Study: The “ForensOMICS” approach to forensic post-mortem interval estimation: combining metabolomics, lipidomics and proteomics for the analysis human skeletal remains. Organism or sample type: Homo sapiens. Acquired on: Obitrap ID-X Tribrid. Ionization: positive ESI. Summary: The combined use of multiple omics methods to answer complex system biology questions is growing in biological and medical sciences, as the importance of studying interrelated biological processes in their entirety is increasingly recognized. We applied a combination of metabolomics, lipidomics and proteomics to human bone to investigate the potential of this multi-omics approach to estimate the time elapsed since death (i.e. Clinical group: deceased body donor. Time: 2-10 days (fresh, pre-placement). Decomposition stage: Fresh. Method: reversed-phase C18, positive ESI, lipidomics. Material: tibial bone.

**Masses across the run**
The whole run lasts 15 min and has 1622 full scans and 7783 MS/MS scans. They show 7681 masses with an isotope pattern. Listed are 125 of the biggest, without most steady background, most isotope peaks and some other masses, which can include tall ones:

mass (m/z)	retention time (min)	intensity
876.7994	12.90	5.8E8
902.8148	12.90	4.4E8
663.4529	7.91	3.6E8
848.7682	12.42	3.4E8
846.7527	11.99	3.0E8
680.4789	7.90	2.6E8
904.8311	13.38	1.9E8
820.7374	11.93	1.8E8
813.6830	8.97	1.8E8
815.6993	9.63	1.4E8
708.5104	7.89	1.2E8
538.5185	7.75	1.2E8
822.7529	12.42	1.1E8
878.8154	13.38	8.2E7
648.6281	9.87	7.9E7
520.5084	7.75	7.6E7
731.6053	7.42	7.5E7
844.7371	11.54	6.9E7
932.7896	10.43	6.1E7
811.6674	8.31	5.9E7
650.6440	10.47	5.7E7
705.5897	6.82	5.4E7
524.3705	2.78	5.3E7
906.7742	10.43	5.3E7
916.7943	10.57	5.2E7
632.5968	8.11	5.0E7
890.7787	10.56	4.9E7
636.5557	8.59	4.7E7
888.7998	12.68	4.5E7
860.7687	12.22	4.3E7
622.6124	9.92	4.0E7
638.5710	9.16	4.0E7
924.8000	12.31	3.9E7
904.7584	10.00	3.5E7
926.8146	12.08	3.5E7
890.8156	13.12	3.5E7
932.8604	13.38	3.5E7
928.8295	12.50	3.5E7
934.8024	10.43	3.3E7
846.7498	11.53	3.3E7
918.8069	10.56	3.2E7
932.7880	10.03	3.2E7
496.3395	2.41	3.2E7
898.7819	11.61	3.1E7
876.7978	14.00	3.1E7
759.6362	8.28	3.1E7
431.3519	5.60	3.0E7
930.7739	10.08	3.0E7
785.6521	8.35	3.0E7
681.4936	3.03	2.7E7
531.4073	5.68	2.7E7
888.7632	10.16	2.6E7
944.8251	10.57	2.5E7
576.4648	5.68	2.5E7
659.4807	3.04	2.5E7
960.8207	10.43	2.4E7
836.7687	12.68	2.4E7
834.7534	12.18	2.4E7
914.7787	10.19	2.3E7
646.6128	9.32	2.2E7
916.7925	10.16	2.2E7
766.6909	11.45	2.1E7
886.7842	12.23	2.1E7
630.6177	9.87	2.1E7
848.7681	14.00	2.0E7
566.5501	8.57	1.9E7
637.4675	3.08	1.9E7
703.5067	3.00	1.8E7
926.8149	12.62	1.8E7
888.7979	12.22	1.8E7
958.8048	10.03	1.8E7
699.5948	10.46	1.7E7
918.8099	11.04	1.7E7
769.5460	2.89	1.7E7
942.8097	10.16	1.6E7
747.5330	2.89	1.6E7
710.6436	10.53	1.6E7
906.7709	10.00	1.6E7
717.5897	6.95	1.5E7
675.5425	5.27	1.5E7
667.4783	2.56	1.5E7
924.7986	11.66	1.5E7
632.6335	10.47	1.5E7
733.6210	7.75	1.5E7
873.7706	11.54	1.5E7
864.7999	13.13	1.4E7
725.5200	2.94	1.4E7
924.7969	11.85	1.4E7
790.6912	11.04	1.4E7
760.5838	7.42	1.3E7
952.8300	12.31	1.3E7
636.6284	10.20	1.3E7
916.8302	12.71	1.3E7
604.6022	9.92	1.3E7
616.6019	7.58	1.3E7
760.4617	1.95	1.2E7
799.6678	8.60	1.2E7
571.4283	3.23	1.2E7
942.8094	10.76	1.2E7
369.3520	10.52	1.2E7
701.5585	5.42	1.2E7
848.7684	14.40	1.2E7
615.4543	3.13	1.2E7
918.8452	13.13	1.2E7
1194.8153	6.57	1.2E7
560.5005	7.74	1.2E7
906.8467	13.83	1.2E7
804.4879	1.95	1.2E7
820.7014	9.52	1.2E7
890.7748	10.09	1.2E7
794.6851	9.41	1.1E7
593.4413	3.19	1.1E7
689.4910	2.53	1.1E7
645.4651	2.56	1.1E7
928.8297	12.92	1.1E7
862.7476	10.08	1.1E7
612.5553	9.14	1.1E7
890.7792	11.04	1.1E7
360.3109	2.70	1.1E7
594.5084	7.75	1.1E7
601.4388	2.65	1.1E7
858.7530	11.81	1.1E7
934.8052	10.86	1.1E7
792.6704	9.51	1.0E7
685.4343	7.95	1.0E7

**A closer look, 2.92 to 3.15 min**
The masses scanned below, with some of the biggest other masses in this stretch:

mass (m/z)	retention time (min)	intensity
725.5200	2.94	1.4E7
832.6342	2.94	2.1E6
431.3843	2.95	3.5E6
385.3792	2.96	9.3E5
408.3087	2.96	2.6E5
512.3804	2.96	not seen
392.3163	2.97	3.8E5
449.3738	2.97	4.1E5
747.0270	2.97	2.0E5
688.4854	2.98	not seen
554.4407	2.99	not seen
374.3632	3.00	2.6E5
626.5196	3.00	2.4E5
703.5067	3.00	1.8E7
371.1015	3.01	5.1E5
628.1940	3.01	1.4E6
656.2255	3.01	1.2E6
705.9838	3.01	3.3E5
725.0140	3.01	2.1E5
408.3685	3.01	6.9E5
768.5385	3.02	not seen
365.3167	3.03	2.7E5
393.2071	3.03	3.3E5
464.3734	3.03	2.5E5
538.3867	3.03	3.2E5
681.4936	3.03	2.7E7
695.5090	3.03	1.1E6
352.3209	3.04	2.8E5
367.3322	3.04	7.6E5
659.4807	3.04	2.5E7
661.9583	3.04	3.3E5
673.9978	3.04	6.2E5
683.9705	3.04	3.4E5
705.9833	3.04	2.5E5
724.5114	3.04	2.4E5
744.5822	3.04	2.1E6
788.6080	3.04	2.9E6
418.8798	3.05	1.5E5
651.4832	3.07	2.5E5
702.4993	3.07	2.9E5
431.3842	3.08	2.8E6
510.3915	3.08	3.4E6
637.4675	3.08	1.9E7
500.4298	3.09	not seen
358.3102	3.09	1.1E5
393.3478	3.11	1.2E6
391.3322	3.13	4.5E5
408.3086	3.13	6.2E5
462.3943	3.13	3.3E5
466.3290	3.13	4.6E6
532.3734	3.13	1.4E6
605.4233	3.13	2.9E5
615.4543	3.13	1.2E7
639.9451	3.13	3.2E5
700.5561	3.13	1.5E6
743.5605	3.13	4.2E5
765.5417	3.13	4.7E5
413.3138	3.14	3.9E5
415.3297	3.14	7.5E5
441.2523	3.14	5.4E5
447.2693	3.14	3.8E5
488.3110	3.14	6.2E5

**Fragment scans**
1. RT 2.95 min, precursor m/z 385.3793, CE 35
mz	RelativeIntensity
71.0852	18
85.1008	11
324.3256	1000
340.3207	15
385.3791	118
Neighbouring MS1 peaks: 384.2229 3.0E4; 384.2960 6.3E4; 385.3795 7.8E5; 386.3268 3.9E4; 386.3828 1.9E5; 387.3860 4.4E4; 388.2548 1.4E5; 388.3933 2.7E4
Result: [M+H]+ of C23H48N2O2; a weak lead is N,N-dimethyl-3-(octadecanoylamino)propan-1-amine oxide, CCCCCCCCCCCCCCCCCC(=O)NCCC[N+](C)(C)[O-] or something close to it. This scan alone may not settle the call.

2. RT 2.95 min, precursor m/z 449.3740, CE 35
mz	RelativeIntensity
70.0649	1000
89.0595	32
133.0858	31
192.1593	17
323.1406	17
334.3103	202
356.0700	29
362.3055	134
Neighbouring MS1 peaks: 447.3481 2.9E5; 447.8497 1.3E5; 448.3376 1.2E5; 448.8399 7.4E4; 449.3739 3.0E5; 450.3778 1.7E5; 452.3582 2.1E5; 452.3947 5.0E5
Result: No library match. Candidate ion formulas, none certain: C27H49N2O3+, score 0.66. The first would be C27H48N2O3 as [M+H]+. Assuming C27H49N2O3+: fragment formulas: 362.3055 C23H40NO2+, 334.3103 C22H40NO+, 70.0649 C4H8N+.

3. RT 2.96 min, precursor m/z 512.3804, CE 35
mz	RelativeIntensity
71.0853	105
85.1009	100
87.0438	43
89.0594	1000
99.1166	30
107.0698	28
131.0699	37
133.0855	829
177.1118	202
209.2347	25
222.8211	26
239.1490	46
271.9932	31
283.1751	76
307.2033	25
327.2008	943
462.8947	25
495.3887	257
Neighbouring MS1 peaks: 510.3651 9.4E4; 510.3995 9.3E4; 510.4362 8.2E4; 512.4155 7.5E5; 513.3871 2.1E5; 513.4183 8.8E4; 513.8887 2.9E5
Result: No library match. Formula: undetermined. By mass alone: 89.0594 C4H9O2+, 85.1009 C6H13+, 71.0853 C5H11+.

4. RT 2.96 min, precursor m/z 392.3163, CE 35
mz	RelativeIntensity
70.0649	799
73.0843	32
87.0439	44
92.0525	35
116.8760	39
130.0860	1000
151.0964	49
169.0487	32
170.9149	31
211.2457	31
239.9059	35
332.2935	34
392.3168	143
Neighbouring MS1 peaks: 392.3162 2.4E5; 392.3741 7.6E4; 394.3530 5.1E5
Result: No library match. Candidate ion formulas, none certain: C24H42NO3+, score 0.36. By mass alone: 130.0860 C6H12NO2+, 70.0649 C4H8N+.

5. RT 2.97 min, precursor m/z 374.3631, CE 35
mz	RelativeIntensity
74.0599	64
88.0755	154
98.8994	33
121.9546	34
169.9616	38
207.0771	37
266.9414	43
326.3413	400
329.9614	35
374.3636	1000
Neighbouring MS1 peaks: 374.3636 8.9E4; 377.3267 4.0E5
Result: Fragment formulas: 326.3413 C21H44NO+, 88.0755 C4H10NO+, 74.0599 C3H8NO+. [M+H]+ of C22H47NO3; a weak lead is N,N-bis(2-hydroxyethyl)octadecan-1-amine oxide, CCCCCCCCCCCCCCCCCC[N+]([O-])(CCO)CCO or something close to it.

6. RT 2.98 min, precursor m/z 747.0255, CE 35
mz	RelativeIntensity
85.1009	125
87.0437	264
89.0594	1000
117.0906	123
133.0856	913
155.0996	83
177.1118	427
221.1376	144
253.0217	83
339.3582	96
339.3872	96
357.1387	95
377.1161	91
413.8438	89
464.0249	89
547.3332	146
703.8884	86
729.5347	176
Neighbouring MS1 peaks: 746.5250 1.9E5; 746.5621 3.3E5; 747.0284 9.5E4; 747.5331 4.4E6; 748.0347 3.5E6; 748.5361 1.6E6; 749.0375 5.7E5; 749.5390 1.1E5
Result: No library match. Formula: undetermined. By mass alone: 117.0906 C6H13O2+, 89.0594 C4H9O2+, 87.0437 C4H7O2+, 85.1009 C6H13+. The spectrum may be mixed.

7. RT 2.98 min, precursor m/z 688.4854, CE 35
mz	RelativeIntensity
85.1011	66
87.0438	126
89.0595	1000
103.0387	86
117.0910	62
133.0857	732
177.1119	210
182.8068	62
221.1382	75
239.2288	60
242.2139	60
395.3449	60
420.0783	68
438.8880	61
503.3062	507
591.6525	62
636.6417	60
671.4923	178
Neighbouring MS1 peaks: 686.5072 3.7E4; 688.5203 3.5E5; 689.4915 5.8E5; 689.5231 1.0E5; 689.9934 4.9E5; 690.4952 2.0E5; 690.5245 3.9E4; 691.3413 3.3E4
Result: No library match. Formula: undetermined. By mass alone: 117.0910 C6H13O2+, 103.0387 C4H7O3+, 89.0595 C4H9O2+, 87.0438 C4H7O2+, 85.1011 C6H13+.

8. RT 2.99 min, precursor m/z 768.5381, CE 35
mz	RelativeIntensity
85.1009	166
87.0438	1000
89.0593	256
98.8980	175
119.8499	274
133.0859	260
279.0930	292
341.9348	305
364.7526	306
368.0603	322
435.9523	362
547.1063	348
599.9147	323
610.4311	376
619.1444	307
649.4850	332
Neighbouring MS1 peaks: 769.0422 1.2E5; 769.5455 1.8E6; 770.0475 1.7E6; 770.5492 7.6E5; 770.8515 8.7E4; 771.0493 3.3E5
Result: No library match. Formula: undetermined. By mass alone: 89.0593 C4H9O2+, 87.0438 C4H7O2+, 85.1009 C6H13+.

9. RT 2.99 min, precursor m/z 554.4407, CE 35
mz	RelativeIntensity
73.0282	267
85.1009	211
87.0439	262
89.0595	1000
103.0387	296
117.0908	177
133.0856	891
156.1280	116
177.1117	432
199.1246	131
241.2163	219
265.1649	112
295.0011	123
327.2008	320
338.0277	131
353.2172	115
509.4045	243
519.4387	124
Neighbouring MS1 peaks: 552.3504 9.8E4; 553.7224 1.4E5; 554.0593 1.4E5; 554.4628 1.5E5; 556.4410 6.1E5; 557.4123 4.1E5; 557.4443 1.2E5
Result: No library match. Formula: undetermined. By mass alone: 103.0387 C4H7O3+, 89.0595 C4H9O2+, 87.0439 C4H7O2+, 85.1009 C6H13+, 73.0282 C3H5O2+.

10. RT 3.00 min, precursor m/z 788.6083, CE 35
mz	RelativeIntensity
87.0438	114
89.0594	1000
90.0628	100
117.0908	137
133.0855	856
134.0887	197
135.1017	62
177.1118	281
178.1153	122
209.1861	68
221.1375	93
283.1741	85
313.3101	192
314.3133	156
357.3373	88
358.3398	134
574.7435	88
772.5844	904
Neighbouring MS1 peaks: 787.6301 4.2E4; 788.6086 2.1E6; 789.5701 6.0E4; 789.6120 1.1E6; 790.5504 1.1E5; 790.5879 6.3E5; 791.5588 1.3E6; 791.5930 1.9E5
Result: Assigned ions: 313.3101 C20H41O2+, 221.1375 C10H21O5+, 177.1118 C8H17O4+, 117.0908 C6H13O2+, 89.0594 C4H9O2+, 87.0438 C4H7O2+. [M+NH4]+ of C40H82O13; a weak lead is CCCCCCCCCCCCCCCCOCCOCCOCCOCCOCCOCCOCCOCCOCCOCCOCCOCCO or something close to it. Class: Organooxygen compounds.
Possible structures for C40H82O13 [M+NH4]+ (probability):
  20% CCCCCCCCCCCCCCCCOCCOCCOCCOCCOCCOCCOCCOCCOCCOCCOCCOCCO
  5% CCCCCCCCC(CCCCCC)COCCOCCOCCOCCOCCOCCOCCOCCOCCOCCOCCOCCO
  4% CCCCCCCCCCCCC(CC)COCCOCCOCCOCCOCCOCCOCCOCCOCCOCCOCCOCCO
  71% not listed

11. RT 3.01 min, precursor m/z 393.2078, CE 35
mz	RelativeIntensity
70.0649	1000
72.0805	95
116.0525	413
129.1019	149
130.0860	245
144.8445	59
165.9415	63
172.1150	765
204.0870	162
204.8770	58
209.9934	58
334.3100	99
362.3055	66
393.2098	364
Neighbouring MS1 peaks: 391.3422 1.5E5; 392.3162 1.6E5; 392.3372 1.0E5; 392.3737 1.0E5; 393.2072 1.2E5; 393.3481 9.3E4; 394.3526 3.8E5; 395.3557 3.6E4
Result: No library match. Formula: undetermined. By mass alone: 130.0860 C6H12NO2+, 129.1019 C6H13N2O+, 72.0805 C4H10N+, 70.0649 C4H8N+.

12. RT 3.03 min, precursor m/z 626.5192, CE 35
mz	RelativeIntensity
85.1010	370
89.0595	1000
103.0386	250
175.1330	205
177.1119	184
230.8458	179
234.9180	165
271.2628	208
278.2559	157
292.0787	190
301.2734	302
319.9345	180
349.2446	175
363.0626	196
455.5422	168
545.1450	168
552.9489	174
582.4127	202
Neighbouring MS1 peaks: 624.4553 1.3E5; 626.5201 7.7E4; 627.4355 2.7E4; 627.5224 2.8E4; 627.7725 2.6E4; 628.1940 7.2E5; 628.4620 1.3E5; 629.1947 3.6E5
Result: Tentative composition C33H72NO9+. This spectrum alone may not be enough to confirm it.

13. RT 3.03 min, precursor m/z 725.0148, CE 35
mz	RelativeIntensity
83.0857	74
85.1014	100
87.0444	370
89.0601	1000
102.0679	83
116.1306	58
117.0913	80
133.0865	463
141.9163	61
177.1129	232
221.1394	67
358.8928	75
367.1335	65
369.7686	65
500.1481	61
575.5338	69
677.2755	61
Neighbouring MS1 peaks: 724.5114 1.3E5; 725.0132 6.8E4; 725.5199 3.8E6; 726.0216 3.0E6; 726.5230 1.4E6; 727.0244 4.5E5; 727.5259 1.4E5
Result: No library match. Formula: undetermined. By mass alone: 89.0601 C4H9O2+, 87.0444 C4H7O2+, 85.1014 C6H13+, 83.0857 C6H11+. The spectrum may be mixed.

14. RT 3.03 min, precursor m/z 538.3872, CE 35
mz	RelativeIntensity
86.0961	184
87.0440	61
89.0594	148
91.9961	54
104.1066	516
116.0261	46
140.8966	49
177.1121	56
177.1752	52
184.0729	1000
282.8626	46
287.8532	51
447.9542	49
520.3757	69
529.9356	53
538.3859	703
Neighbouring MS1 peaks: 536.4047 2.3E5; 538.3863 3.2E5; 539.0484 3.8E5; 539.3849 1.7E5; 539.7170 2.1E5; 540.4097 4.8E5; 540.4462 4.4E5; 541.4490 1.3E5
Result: lysophosphatidylcholine; LPC 19:0; C27H56NO7P; [M+H]+.

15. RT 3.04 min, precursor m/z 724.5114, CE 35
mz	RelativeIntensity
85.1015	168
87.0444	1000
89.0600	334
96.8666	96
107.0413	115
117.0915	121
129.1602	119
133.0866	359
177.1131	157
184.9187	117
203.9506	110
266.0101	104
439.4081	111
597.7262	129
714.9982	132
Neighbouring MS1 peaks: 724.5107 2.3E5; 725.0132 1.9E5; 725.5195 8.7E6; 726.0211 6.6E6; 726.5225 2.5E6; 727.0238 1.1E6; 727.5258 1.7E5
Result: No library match. Formula: undetermined. By mass alone: 89.0600 C4H9O2+, 87.0444 C4H7O2+, 85.1015 C6H13+.

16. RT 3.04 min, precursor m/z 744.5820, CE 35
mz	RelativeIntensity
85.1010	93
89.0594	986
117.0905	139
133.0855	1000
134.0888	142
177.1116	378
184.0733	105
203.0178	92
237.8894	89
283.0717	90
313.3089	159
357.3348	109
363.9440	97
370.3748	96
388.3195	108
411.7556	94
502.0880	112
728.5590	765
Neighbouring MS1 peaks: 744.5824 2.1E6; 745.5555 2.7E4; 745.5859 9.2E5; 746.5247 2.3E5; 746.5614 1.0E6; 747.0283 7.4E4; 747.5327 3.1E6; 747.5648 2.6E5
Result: Peaks explained: 313.3089 C20H41O2+, 177.1116 C8H17O4+, 89.0594 C4H9O2+. [M+NH4]+ of C38H78O12; a weak lead is CCCCCCCCCCCCCCCCOCCOCCOCCOCCOCCOCCOCCOCCOCCOCCOCCO or something close to it.
Possible structures for C38H78O12 [M+NH4]+ (probability):
  29% CCCCCCCCCCCCCCCCOCCOCCOCCOCCOCCOCCOCCOCCOCCOCCOCCO
  71% not listed

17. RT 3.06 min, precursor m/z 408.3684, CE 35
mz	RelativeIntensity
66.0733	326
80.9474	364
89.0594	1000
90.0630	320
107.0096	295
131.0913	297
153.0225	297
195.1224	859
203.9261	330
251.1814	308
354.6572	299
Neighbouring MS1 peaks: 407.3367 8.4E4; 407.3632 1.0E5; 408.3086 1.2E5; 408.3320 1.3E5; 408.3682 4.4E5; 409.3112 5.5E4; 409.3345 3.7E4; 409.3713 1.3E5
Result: Composition C22H50NO5+; not identified further. This scan alone may not settle the call. Much of the strong signal is not assigned to this ion.

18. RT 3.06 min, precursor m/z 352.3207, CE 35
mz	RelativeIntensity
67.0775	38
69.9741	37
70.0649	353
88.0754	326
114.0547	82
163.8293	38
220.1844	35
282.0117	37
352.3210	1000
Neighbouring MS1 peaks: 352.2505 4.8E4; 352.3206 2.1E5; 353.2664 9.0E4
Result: Assigned product ions: 114.0547 C5H8NO2+, 88.0754 C4H10NO+, 70.0649 C4H8N+. [M+H]+ of C22H41NO2; a weak lead is 1-[(3S)-3-hydroxypyrrolidin-1-yl]octadec-9-en-1-one, CCCCCCCCC=CCCCCCCCC(=O)N1CCC(O)C1 or something close to it.
Possible structures for C22H41NO2 [M+H]+ (probability):
  38% 1-[(3S)-3-hydroxypyrrolidin-1-yl]octadec-9-en-1-one, CCCCCCCCC=CCCCCCCCC(=O)N1CCC(O)C1
  62% not listed

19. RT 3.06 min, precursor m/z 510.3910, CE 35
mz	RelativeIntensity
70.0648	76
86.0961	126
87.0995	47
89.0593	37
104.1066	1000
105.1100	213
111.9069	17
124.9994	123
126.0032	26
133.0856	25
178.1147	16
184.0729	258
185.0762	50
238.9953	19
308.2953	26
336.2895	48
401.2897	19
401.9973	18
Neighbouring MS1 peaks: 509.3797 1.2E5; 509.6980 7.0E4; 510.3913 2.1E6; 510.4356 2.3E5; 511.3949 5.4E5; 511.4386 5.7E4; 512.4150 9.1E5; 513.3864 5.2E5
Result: Peaks explained: 184.0729 C5H15NO4P+, 124.9994 C2H6O4P+, 104.1066 C5H14NO+, 86.0961 C5H12N+. [M+H]+ of LPC O-18:0, C26H56NO6P; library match, given at the level the spectrum supports. The spectrum gives chain length, not branching or attachment site.

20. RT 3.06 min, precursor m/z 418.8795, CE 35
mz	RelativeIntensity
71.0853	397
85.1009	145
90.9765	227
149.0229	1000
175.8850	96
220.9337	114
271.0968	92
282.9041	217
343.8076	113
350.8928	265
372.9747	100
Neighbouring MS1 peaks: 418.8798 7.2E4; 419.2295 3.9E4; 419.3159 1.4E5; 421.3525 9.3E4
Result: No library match. Formula: undetermined. By mass alone: 85.1009 C6H13+, 71.0853 C5H11+. The spectrum may be mixed.

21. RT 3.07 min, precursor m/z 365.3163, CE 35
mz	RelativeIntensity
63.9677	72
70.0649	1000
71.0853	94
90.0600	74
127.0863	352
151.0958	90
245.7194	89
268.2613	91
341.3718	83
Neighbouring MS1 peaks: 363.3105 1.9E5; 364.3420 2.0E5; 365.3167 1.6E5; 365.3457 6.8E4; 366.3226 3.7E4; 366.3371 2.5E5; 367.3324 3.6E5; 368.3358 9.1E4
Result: Tentative composition C22H41N2O2+. This ion alone may not settle the call.

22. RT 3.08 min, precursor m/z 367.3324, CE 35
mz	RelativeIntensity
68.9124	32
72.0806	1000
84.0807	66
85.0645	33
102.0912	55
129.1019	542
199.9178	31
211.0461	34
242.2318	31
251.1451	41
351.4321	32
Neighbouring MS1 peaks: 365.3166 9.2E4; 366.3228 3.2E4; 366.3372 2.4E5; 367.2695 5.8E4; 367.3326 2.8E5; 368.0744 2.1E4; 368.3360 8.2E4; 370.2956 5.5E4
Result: Assigned ions: 129.1019 C6H13N2O+, 84.0807 C5H10N+, 72.0806 C4H10N+. Ion C22H43N2O2+, likely [M+H]+ of C22H42N2O2; structure open.
Possible structures for C22H42N2O2 [M+H]+ (probability):
  14% CCCCCCCCCCCCCCCC(=O)NCC(=O)N1CCCC1 (in silico)
  86% not listed

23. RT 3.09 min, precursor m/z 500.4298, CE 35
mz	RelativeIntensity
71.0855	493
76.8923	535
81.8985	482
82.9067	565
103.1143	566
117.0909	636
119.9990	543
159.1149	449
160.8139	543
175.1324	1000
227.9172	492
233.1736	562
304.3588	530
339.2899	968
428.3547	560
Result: Assigned ions: 233.1736 C12H25O4+, 175.1324 C9H19O3+, 117.0909 C6H13O2+, 71.0855 C5H11+. Tentative composition C29H58NO5+.

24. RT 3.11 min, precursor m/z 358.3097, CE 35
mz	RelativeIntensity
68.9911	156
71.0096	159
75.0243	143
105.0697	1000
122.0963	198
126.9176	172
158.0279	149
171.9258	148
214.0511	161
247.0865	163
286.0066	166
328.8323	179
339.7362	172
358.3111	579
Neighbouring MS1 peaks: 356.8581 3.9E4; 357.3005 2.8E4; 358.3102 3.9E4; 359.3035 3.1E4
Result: Assigned ions: 122.0963 C8H12N+, 105.0697 C8H9+. Ion C24H40NO+, likely [M+H]+ of C24H39NO; structure open.

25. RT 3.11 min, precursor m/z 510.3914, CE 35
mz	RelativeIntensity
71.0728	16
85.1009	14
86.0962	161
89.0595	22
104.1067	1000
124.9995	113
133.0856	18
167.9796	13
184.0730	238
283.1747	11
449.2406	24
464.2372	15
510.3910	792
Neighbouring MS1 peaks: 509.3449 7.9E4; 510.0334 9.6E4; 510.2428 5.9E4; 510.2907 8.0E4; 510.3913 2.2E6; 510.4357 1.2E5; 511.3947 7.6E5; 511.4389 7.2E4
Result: Fragment formulas: 184.0730 C5H15NO4P+, 124.9995 C2H6O4P+, 104.1067 C5H14NO+, 86.0962 C5H12N+. Composition C26H57NO6P+; not identified further. Class: Glycerophospholipids.

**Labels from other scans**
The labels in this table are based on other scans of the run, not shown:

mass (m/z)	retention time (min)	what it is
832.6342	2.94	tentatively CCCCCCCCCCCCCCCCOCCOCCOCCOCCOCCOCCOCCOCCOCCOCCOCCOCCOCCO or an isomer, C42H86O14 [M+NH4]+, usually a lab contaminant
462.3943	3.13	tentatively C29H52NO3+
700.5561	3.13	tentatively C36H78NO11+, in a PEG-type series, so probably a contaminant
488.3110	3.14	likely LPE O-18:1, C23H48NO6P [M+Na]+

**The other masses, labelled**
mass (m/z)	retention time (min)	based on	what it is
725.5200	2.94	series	probably an ethoxylated polymer, one of a series with steps of C2H4O
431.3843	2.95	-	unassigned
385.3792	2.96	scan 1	tentatively N,N-dimethyl-3-(octadecanoylamino)propan-1-amine oxide or an isomer, C23H48N2O2 [M+H]+, usually a lab contaminant
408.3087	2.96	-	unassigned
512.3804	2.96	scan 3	unassigned
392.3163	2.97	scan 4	unassigned
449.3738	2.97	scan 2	unassigned
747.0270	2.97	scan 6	unassigned
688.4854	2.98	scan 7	unassigned
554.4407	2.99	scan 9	unassigned
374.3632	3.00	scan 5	tentatively N,N-bis(2-hydroxyethyl)octadecan-1-amine oxide or an isomer, C22H47NO3 [M+H]+, usually a lab contaminant
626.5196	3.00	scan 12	tentatively C33H72NO9+
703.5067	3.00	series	probably an ethoxylated polymer, one of a series with steps of C2H4O
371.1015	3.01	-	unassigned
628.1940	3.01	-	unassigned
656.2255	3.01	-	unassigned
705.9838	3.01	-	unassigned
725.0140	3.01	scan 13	unassigned
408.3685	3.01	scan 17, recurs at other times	probably C22H50NO5+ (the spectrum may be mixed) (perhaps background, or a peak's tail)
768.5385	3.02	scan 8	unassigned
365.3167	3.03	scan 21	tentatively C22H41N2O2+
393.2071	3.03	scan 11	unassigned
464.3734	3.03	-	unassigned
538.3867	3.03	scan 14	LPC 19:0, C27H56NO7P [M+H]+
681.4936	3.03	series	probably an ethoxylated polymer, one of a series with steps of C2H4O
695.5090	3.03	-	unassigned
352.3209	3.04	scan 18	tentatively 1-[(3S)-3-hydroxypyrrolidin-1-yl]octadec-9-en-1-one or an isomer, C22H41NO2 [M+H]+
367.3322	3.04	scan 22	probably C22H42N2O2 [M+H]+
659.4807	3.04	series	probably an ethoxylated polymer, one of a series with steps of C2H4O
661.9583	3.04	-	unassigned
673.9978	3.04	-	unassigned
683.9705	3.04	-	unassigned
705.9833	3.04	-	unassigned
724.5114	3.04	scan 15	unassigned
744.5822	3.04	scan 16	tentatively CCCCCCCCCCCCCCCCOCCOCCOCCOCCOCCOCCOCCOCCOCCOCCOCCO or an isomer, C38H78O12 [M+NH4]+, usually a lab contaminant
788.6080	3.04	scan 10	tentatively CCCCCCCCCCCCCCCCOCCOCCOCCOCCOCCOCCOCCOCCOCCOCCOCCOCCO or an isomer, C40H82O13 [M+NH4]+, usually a lab contaminant
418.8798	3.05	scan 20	unassigned
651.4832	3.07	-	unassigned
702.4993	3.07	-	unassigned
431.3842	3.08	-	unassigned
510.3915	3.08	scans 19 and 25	putatively LPC O-18:0, C26H56NO6P [M+H]+
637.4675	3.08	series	probably an ethoxylated polymer, one of a series with steps of C2H4O
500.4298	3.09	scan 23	tentatively C29H58NO5+ (not in the survey scan, so doubtful)
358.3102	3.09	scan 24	probably C24H39NO [M+H]+
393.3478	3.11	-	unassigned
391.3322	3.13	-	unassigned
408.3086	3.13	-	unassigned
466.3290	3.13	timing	probably [M+H]+ of the molecule that gives 488.3110 (likely LPE O-18:1)
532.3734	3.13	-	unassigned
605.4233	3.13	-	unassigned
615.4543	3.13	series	probably an ethoxylated polymer, one of a series with steps of C2H4O
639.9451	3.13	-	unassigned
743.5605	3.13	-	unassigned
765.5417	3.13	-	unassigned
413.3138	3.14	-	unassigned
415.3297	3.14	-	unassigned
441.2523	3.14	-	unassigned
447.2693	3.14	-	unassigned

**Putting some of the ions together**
- At 3.14 min, 2 masses probably come from one molecule, likely LPE O-18:1 (C23H48NO6P): 488.3110 [M+Na]+ and 466.3290 [M+H]+.